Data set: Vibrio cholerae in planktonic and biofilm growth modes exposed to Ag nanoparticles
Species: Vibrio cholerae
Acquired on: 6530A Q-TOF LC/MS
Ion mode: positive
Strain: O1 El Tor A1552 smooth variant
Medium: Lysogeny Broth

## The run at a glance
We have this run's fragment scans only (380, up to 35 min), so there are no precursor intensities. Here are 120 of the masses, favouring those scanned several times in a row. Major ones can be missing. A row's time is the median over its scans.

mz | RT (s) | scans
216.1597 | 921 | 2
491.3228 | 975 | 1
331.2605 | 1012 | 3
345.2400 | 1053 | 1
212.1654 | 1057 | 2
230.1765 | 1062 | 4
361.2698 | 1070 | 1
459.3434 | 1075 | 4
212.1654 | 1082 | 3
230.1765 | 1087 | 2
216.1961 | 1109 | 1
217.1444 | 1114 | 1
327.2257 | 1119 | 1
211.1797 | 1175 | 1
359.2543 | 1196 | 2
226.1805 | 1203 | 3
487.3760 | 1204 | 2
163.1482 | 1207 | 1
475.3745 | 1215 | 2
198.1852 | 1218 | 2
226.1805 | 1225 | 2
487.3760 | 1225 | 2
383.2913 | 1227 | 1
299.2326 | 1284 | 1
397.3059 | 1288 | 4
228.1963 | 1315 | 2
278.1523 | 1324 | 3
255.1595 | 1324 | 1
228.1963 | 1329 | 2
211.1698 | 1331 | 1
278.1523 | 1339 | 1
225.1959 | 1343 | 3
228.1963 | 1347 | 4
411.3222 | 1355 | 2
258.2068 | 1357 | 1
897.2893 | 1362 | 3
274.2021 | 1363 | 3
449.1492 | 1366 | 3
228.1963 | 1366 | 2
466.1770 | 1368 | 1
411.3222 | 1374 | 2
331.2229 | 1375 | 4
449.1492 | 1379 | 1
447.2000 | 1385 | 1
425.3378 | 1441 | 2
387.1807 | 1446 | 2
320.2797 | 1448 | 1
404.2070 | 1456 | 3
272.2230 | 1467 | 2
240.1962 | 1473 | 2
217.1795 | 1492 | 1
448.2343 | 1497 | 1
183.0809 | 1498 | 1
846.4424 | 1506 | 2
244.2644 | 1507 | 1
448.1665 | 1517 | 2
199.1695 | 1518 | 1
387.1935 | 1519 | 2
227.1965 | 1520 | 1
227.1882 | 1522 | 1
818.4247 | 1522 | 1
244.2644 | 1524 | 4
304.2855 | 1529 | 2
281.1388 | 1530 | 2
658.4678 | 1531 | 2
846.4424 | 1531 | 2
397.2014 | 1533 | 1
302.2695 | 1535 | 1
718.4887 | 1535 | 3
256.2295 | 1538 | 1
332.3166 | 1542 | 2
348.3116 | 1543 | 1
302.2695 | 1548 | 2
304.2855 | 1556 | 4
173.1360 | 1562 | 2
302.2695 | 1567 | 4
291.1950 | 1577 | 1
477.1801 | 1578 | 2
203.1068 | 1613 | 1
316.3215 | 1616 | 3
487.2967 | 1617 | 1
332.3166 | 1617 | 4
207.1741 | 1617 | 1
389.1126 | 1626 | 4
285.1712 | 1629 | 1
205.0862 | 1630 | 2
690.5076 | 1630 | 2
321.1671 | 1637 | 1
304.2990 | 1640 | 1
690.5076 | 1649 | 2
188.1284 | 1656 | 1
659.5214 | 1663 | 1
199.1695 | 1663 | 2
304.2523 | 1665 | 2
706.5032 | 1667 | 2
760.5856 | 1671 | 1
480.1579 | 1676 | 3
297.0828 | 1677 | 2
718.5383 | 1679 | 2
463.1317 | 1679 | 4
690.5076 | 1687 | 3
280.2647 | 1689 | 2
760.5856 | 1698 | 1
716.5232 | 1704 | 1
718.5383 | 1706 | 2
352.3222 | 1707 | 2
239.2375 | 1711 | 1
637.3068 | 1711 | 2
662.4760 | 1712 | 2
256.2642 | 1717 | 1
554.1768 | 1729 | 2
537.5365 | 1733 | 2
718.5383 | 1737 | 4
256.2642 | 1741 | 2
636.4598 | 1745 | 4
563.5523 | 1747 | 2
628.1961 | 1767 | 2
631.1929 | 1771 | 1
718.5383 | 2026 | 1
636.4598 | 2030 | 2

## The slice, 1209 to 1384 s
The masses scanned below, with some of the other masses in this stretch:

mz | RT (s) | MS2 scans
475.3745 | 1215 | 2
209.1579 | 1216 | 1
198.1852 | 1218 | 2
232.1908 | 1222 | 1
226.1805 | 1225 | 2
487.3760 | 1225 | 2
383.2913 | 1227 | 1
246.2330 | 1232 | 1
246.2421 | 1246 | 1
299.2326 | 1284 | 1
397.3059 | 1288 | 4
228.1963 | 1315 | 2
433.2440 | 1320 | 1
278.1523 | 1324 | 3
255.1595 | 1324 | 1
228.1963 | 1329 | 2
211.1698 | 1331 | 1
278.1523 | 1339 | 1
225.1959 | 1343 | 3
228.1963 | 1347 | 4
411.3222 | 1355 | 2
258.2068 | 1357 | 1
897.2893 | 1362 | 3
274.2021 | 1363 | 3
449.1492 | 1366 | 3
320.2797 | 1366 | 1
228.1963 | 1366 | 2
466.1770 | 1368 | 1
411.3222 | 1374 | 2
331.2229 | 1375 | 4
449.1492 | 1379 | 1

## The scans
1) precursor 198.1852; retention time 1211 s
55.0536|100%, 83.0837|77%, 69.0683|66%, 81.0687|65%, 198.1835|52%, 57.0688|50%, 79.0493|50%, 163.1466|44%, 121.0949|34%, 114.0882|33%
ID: The ion is C12H24NO+. A better scan would help confirm this.

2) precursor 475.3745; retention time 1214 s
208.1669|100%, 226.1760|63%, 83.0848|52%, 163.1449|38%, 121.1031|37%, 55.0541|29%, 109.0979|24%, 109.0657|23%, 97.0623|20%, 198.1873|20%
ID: By mass alone: 109.0657 C7H9O+, 83.0848 C6H11+, 55.0541 C4H7+.

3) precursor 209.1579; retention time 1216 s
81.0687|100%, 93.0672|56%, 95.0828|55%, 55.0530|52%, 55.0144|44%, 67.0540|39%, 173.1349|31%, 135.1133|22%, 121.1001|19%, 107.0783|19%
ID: Precursor loses 2 H2O to 173.1349.

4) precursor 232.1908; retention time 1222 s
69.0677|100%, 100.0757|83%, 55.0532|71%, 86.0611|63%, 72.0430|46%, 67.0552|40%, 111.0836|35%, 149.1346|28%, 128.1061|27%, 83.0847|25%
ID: Tentative composition C12H26NO3+.

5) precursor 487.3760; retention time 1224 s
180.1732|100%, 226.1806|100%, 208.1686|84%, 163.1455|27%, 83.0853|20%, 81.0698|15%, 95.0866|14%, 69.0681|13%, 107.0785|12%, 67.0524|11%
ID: Tentative composition C26H51N2O6+.
Peak formulas, by exact mass: 81.0698 = C6H9+; 83.0853 = C6H11+; 180.1732 = C12H22N+; 208.1686 = C13H22NO+; 226.1806 = C13H24NO2+

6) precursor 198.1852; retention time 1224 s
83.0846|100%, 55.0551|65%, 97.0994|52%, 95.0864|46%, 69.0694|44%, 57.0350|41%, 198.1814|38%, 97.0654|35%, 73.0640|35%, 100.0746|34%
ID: The ion is C12H24NO+.
Peak formulas, by exact mass: 55.0551 = C4H7+; 69.0694 = C5H9+; 73.0640 = C4H9O+; 83.0846 = C6H11+; 95.0864 = C7H11+; 97.0654 = C6H9O+; 100.0746 = C5H10NO+

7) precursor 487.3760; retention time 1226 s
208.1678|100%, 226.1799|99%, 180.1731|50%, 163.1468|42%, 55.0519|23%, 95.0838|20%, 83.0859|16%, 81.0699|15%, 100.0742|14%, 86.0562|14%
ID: Tentative composition C26H51N2O6+.
Peak formulas, by exact mass: 81.0699 = C6H9+; 83.0859 = C6H11+; 100.0742 = C5H10NO+; 163.1468 = C12H19+; 180.1731 = C12H22N+; 208.1678 = C13H22NO+; 226.1799 = C13H24NO2+

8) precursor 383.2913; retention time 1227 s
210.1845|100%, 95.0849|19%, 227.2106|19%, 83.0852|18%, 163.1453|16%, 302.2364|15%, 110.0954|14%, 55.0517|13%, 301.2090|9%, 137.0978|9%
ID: Likely formula C21H38N2O4 ([M+H]+, ion C21H39N2O4+).
Peak formulas, by exact mass: 83.0852 = C6H11+; 95.0849 = C7H11+; 110.0954 = C7H12N+; 210.1845 = C13H24NO+; 227.2106 = C13H27N2O+; 301.2090 = C15H29N2O4+

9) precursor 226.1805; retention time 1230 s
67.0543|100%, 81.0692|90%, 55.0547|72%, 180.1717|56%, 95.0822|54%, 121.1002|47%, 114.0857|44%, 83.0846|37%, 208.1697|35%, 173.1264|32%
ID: Likely formula C13H23NO2 ([M+H]+, ion C13H24NO2+).
Peak formulas, by exact mass: 55.0547 = C4H7+; 67.0543 = C5H7+; 81.0692 = C6H9+; 83.0846 = C6H11+; 121.1002 = C9H13+; 208.1697 = C13H22NO+

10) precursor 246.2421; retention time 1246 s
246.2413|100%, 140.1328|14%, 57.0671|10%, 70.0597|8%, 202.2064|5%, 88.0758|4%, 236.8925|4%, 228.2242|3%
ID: Tentative composition C14H32NO2+.

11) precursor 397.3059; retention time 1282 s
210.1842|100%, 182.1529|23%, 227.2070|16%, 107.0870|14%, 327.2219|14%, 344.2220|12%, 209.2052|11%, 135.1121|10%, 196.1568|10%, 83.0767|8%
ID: Tentative composition C22H41N2O4+.
Chance of each structure for C22H40N2O4 [M+H]+: 2-[[(Z)-13-(heptanoylamino)tridec-8-enoyl]amino]acetic acid, CCCCCCC(=O)NCCCCC=CCCCCCCC(=O)NCC(=O)O 0.34; something else 0.66
Peak formulas, by exact mass: 135.1121 = C5H15N2O2+; 182.1529 = C11H20NO+; 210.1842 = C13H24NO+

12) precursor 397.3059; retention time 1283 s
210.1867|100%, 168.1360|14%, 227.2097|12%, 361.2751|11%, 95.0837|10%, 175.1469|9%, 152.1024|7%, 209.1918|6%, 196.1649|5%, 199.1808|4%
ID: The ion is C22H41N2O4+. A better scan would help confirm this.

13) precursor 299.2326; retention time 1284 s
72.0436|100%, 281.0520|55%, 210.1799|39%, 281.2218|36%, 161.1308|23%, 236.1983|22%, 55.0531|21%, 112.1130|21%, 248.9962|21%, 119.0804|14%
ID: Tentative composition C16H31N2O3+. A better scan would help confirm this.
Peak formulas, by exact mass: 55.0531 = C4H7+; 72.0436 = C3H6NO+; 112.1130 = C7H14N+; 119.0804 = C4H11N2O2+; 161.1308 = C12H17+; 236.1983 = C15H26NO+; 281.2218 = C16H29N2O2+

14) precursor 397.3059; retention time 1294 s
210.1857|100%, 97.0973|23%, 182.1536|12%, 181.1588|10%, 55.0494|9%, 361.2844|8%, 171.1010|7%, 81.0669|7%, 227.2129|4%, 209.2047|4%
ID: Tentative composition C22H41N2O4+.
Chance of each structure for C22H40N2O4 [M+H]+: 2-[[(Z)-13-(heptanoylamino)tridec-8-enoyl]amino]acetic acid, CCCCCCC(=O)NCCCCC=CCCCCCCC(=O)NCC(=O)O 0.16; something else 0.84
Peak formulas, by exact mass: 171.1010 = C9H15O3+; 181.1588 = C12H21O+; 182.1536 = C11H20NO+; 210.1857 = C13H24NO+; 227.2129 = C13H27N2O+; 361.2844 = C22H37N2O2+

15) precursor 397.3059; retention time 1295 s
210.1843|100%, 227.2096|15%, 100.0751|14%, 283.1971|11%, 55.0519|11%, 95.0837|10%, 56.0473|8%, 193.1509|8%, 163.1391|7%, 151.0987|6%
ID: Tentative composition C22H41N2O4+.
Chance of each structure for C22H40N2O4 [M+H]+: 2-[[(Z)-13-(heptanoylamino)tridec-8-enoyl]amino]acetic acid, CCCCCCC(=O)NCCCCC=CCCCCCCC(=O)NCC(=O)O 0.11; something else 0.89
Peak formulas, by exact mass: 100.0751 = C5H10NO+; 210.1843 = C13H24NO+; 227.2096 = C13H27N2O+

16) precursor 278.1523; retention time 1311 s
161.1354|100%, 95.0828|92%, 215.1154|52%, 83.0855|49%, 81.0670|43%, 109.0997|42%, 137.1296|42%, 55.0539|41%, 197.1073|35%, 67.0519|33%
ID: By mass alone: 83.0855 C6H11+, 55.0539 C4H7+.

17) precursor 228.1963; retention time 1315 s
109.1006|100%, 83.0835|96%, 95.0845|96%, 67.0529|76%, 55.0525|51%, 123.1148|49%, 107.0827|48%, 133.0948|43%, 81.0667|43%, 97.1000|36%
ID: The ion is C13H26NO2+. Some main peaks are unassigned, so the spectrum may be mixed.

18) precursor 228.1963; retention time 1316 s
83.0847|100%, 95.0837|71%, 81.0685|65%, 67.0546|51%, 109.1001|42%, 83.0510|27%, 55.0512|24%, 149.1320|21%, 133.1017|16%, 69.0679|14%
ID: The ion is C13H26NO2+.
Peak formulas, by exact mass: 67.0546 = C5H7+; 81.0685 = C6H9+; 83.0847 = C6H11+; 109.1001 = C8H13+; 133.1017 = C10H13+; 149.1320 = C11H17+

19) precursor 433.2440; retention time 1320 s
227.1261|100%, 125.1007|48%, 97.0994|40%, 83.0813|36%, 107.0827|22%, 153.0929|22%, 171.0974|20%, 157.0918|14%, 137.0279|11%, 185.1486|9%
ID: Tentative composition C21H37O9+.

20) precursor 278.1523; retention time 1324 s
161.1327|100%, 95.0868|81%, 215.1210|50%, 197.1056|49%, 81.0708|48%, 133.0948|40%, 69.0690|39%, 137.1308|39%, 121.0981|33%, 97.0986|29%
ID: Precursor loses C2H8NO4P to 137.1308. By mass alone: 161.1327 C12H17+, 81.0708 C6H9+, 69.0690 C5H9+.

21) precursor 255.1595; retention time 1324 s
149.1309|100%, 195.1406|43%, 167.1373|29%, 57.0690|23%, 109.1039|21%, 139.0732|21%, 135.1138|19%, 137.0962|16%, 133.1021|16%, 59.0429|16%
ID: Tentative composition C14H23O4+.

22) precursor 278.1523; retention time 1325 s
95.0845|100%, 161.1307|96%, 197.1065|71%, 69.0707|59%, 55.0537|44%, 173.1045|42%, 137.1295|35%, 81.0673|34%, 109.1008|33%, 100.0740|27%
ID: By mass alone: 109.1008 C8H13+, 69.0707 C5H9+, 55.0537 C4H7+. Ranked ion formulas (unconfirmed): C14H20N3O3+, score 0.50.

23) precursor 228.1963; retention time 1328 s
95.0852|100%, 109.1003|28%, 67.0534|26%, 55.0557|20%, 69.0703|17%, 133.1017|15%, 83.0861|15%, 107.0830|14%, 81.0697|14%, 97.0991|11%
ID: The ion is C13H26NO2+.
Peak formulas, by exact mass: 67.0534 = C5H7+; 69.0703 = C5H9+; 81.0697 = C6H9+; 83.0861 = C6H11+; 95.0852 = C7H11+; 109.1003 = C8H13+; 133.1017 = C10H13+

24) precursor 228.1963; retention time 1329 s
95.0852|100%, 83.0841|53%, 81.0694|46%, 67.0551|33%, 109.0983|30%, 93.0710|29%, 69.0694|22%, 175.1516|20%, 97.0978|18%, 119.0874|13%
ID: The ion is C13H26NO2+. Likely class: Fatty Acyls. A better scan would help confirm this.
Peak formulas, by exact mass: 67.0551 = C5H7+; 69.0694 = C5H9+; 81.0694 = C6H9+; 83.0841 = C6H11+; 95.0852 = C7H11+

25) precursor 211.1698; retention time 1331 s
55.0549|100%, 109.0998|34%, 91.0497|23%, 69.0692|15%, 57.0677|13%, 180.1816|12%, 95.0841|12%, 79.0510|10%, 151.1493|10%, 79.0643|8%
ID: Likely formula C13H22O2 ([M+H]+, ion C13H23O2+).
Chance of each structure for C13H22O2 [M+H]+: Neryl propionate, CCC(=O)OCC=C(C)CCC=C(C)C 0.19; 4,8-Dimethyl-3,7-nonadien-2-ol acetate, CC(=O)OC(C)C=C(C)CCC=C(C)C 0.09; [(3E)-4,8-dimethylnona-3,7-dienyl] acetate, CC(=O)OCCC=C(C)CCC=C(C)C 0.05; 1-hydroxy-6,10-dimethylundeca-5,9-dien-2-one, CC(C)=CCCC(C)=CCCC(=O)CO 0.05; something else 0.62
Peak formulas, by exact mass: 55.0549 = C4H7+; 69.0692 = C5H9+; 95.0841 = C7H11+; 109.0998 = C8H13+

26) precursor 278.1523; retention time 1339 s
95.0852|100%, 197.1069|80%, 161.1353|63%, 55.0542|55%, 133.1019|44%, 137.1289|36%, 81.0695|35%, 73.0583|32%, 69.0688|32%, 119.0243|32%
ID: By mass alone: 133.1019 C10H13+, 95.0852 C7H11+, 81.0695 C6H9+, 69.0688 C5H9+, 55.0542 C4H7+.

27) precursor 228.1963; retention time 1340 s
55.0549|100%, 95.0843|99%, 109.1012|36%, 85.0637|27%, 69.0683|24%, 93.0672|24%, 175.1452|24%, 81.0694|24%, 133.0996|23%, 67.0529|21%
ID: The ion is C13H26NO2+.
Peak formulas, by exact mass: 55.0549 = C4H7+; 67.0529 = C5H7+; 69.0683 = C5H9+; 81.0694 = C6H9+; 85.0637 = C5H9O+; 95.0843 = C7H11+; 109.1012 = C8H13+; 133.0996 = C10H13+

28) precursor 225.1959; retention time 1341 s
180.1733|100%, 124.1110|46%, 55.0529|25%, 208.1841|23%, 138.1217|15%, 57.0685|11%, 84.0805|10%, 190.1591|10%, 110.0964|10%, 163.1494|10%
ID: The ion is C13H25N2O+.
Peak formulas, by exact mass: 55.0529 = C4H7+; 57.0685 = C4H9+; 84.0805 = C5H10N+; 110.0964 = C7H12N+; 124.1110 = C8H14N+; 180.1733 = C12H22N+; 190.1591 = C13H20N+

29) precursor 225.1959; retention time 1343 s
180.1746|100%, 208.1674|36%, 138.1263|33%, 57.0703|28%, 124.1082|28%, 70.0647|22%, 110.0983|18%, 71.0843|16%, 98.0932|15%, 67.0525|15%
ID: The ion is C13H25N2O+.
Peak formulas, by exact mass: 57.0703 = C4H9+; 70.0647 = C4H8N+; 71.0843 = C5H11+; 138.1263 = C9H16N+; 180.1746 = C12H22N+; 208.1674 = C13H22NO+

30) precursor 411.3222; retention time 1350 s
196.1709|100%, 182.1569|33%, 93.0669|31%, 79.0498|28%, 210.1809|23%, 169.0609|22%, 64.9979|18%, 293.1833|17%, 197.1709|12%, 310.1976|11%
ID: Tentative composition C23H43N2O4+. A better scan would help confirm this.

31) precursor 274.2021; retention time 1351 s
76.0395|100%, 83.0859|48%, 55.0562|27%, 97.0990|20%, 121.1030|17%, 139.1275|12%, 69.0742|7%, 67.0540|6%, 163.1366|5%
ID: Likely formula C14H27NO4 ([M+H]+, ion C14H28NO4+). Likely class: Carboxylic acids and derivatives. A better scan would help confirm this.
Peak formulas, by exact mass: 67.0540 = C5H7+; 76.0395 = C2H6NO2+; 83.0859 = C6H11+

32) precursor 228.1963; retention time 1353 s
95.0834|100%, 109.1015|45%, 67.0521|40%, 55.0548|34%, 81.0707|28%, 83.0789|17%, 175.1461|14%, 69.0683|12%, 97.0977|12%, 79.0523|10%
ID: The ion is C13H26NO2+. A better scan would help confirm this. Some main peaks are unassigned, so the spectrum may be mixed.

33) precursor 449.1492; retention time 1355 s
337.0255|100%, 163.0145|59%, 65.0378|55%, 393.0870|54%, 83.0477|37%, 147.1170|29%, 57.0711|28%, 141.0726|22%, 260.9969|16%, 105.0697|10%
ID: Tentative composition C19H31O8P2+.
Chance of each structure for C19H30O8P2 [M+H]+: CC(C)(C)c1ccc(OP2(=O)OCC3(COP(=O)(O)OC3)CO2)c(C(C)(C)C)c1 0.51; something else 0.49
Peak formulas, by exact mass: 65.0378 = C5H5+; 83.0477 = C5H7O+; 105.0697 = C8H9+; 147.1170 = C11H15+; 163.0145 = C5H8O4P+; 393.0870 = C15H23O8P2+

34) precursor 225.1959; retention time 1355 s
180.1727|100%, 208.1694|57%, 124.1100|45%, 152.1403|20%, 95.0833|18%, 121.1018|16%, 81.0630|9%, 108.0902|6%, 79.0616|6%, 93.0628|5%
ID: Likely formula C13H24N2O ([M+H]+, ion C13H25N2O+).
Chance of each structure for C13H24N2O [M+H]+: 1-butyl-3-azabicyclo[3.3.1]nonane-7-carboxamide, CCCCC12CNCC(CC(C(N)=O)C1)C2 0.14; something else 0.86
Peak formulas, by exact mass: 121.1018 = C9H13+; 180.1727 = C12H22N+; 208.1694 = C13H22NO+

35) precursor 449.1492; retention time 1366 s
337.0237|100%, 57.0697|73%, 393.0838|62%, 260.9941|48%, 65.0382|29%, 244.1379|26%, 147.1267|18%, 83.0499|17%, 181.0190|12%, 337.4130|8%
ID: [M+H]+ of C19H30O8P2; best candidate, uncertain: CC(C)(C)c1ccc(OP2(=O)OCC3(COP(=O)(O)OC3)CO2)c(C(C)(C)C)c1.
Chance of each structure for C19H30O8P2 [M+H]+: CC(C)(C)c1ccc(OP2(=O)OCC3(COP(=O)(O)OC3)CO2)c(C(C)(C)C)c1 0.52; something else 0.48
Peak formulas, by exact mass: 57.0697 = C4H9+; 65.0382 = C5H5+; 83.0499 = C5H7O+; 337.0237 = C11H15O8P2+; 393.0838 = C15H23O8P2+

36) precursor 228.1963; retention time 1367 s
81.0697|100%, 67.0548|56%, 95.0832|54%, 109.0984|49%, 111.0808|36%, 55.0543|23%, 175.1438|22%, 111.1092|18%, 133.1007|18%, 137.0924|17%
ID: The ion is C13H26NO2+. A better scan would help confirm this.
Peak formulas, by exact mass: 55.0543 = C4H7+; 67.0548 = C5H7+; 81.0697 = C6H9+; 111.0808 = C7H11O+; 133.1007 = C10H13+

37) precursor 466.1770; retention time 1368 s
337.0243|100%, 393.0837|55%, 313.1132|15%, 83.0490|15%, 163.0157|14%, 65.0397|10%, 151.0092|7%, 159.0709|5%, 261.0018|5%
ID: Comes out with scan 35, and together they fit one molecule, C19H30O8P2, as [M+H]+ there and [M+NH4]+ here. From this scan alone: By mass alone: 65.0397 C5H5+.

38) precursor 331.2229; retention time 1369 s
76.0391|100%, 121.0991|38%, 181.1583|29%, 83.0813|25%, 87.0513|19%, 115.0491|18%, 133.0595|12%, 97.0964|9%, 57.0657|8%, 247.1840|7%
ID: By mass alone: 115.0491 C4H7N2O2+, 76.0391 C2H6NO2+.

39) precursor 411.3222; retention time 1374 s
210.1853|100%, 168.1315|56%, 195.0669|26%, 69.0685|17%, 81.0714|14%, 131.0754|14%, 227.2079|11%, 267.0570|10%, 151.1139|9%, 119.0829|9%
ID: Tentative composition C23H43N2O4+.

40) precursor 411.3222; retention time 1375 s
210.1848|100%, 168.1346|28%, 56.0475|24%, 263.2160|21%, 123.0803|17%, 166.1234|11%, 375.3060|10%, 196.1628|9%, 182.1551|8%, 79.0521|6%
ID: Tentative composition C23H43N2O4+. A better scan would help confirm this.
Peak formulas, by exact mass: 123.0803 = C8H11O+; 166.1234 = C10H16NO+; 210.1848 = C13H24NO+

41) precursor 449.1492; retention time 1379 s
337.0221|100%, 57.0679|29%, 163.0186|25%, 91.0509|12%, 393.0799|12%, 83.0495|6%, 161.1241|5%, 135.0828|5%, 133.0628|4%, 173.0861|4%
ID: Tentative composition C19H31O8P2+. A better scan would help confirm this.
Chance of each structure for C19H30O8P2 [M+H]+: CC(C)(C)c1ccc(OP2(=O)OCC3(COP(=O)(O)OC3)CO2)c(C(C)(C)C)c1 0.32; something else 0.68
Peak formulas, by exact mass: 83.0495 = C5H7O+; 337.0221 = C11H15O8P2+

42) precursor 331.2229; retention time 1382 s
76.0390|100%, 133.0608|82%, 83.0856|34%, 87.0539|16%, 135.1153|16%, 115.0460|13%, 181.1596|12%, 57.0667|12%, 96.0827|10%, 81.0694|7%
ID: Likely formula C16H30N2O5 ([M+H]+, ion C16H31N2O5+). Likely class: Carboxylic acids and derivatives.
Chance of each structure for C16H30N2O5 [M+H]+: CCCCCCCCCC(O)CC(=O)NCC(=O)NCC(=O)O (in silico) 0.20; something else 0.80
Peak formulas, by exact mass: 76.0390 = C2H6NO2+; 81.0694 = C6H9+; 83.0856 = C6H11+; 87.0539 = C3H7N2O+; 133.0608 = C4H9N2O3+; 135.1153 = C10H15+

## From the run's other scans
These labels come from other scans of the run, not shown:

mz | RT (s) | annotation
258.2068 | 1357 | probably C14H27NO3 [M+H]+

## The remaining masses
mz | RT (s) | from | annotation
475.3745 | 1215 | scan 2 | unknown
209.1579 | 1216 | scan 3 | unknown
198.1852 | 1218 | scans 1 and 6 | probably C12H24NO+
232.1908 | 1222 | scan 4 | tentatively C12H26NO3+
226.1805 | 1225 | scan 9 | probably C13H23NO2 [M+H]+
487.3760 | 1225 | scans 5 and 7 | tentatively C26H51N2O6+
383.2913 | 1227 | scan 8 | probably C21H38N2O4 [M+H]+
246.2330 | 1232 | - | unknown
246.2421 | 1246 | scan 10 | tentatively C14H32NO2+
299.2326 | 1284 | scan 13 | tentatively C16H31N2O3+
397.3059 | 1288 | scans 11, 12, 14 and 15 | tentatively C22H41N2O4+
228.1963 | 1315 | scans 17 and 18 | probably C13H26NO2+ (the spectrum may be mixed)
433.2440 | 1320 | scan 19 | tentatively C21H37O9+
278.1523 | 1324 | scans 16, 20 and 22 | unknown
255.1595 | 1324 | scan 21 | tentatively C14H23O4+
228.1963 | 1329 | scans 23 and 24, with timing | probably [M+NH4]+ of the molecule that gives 211.1698 (C13H22O2)
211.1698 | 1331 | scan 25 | probably C13H22O2 [M+H]+
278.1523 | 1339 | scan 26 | unknown
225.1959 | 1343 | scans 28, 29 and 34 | probably C13H24N2O [M+H]+
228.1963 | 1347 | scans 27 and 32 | C13H26NO2+
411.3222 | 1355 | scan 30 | tentatively C23H43N2O4+
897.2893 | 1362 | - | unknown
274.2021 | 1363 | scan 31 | probably C14H27NO4 [M+H]+
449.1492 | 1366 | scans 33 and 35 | tentatively CC(C)(C)c1ccc(OP2(=O)OCC3(COP(=O)(O)OC3)CO2)c(C(C)(C)C)c1, C19H30O8P2 [M+H]+, usually a lab contaminant
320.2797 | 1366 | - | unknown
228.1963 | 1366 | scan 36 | probably C13H26NO2+
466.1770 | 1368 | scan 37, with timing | probably [M+NH4]+ of the molecule that gives 449.1492 (C19H30O8P2), usually a lab contaminant
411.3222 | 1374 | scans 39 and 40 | tentatively C23H43N2O4+
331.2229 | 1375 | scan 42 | probably C16H30N2O5 [M+H]+
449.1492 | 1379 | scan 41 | tentatively C19H31O8P2+

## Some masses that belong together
- At 1331 s, 2 masses probably come from one molecule, C13H22O2: 211.1698 [M+H]+ and 228.1963 [M+NH4]+.
- At 1366 s, 2 masses probably come from one molecule, tentatively CC(C)(C)c1ccc(OP2(=O)OCC3(COP(=O)(O)OC3)CO2)c(C(C)(C)C)c1 (C19H30O8P2), usually a lab contaminant: 449.1492 [M+H]+ and 466.1770 [M+NH4]+.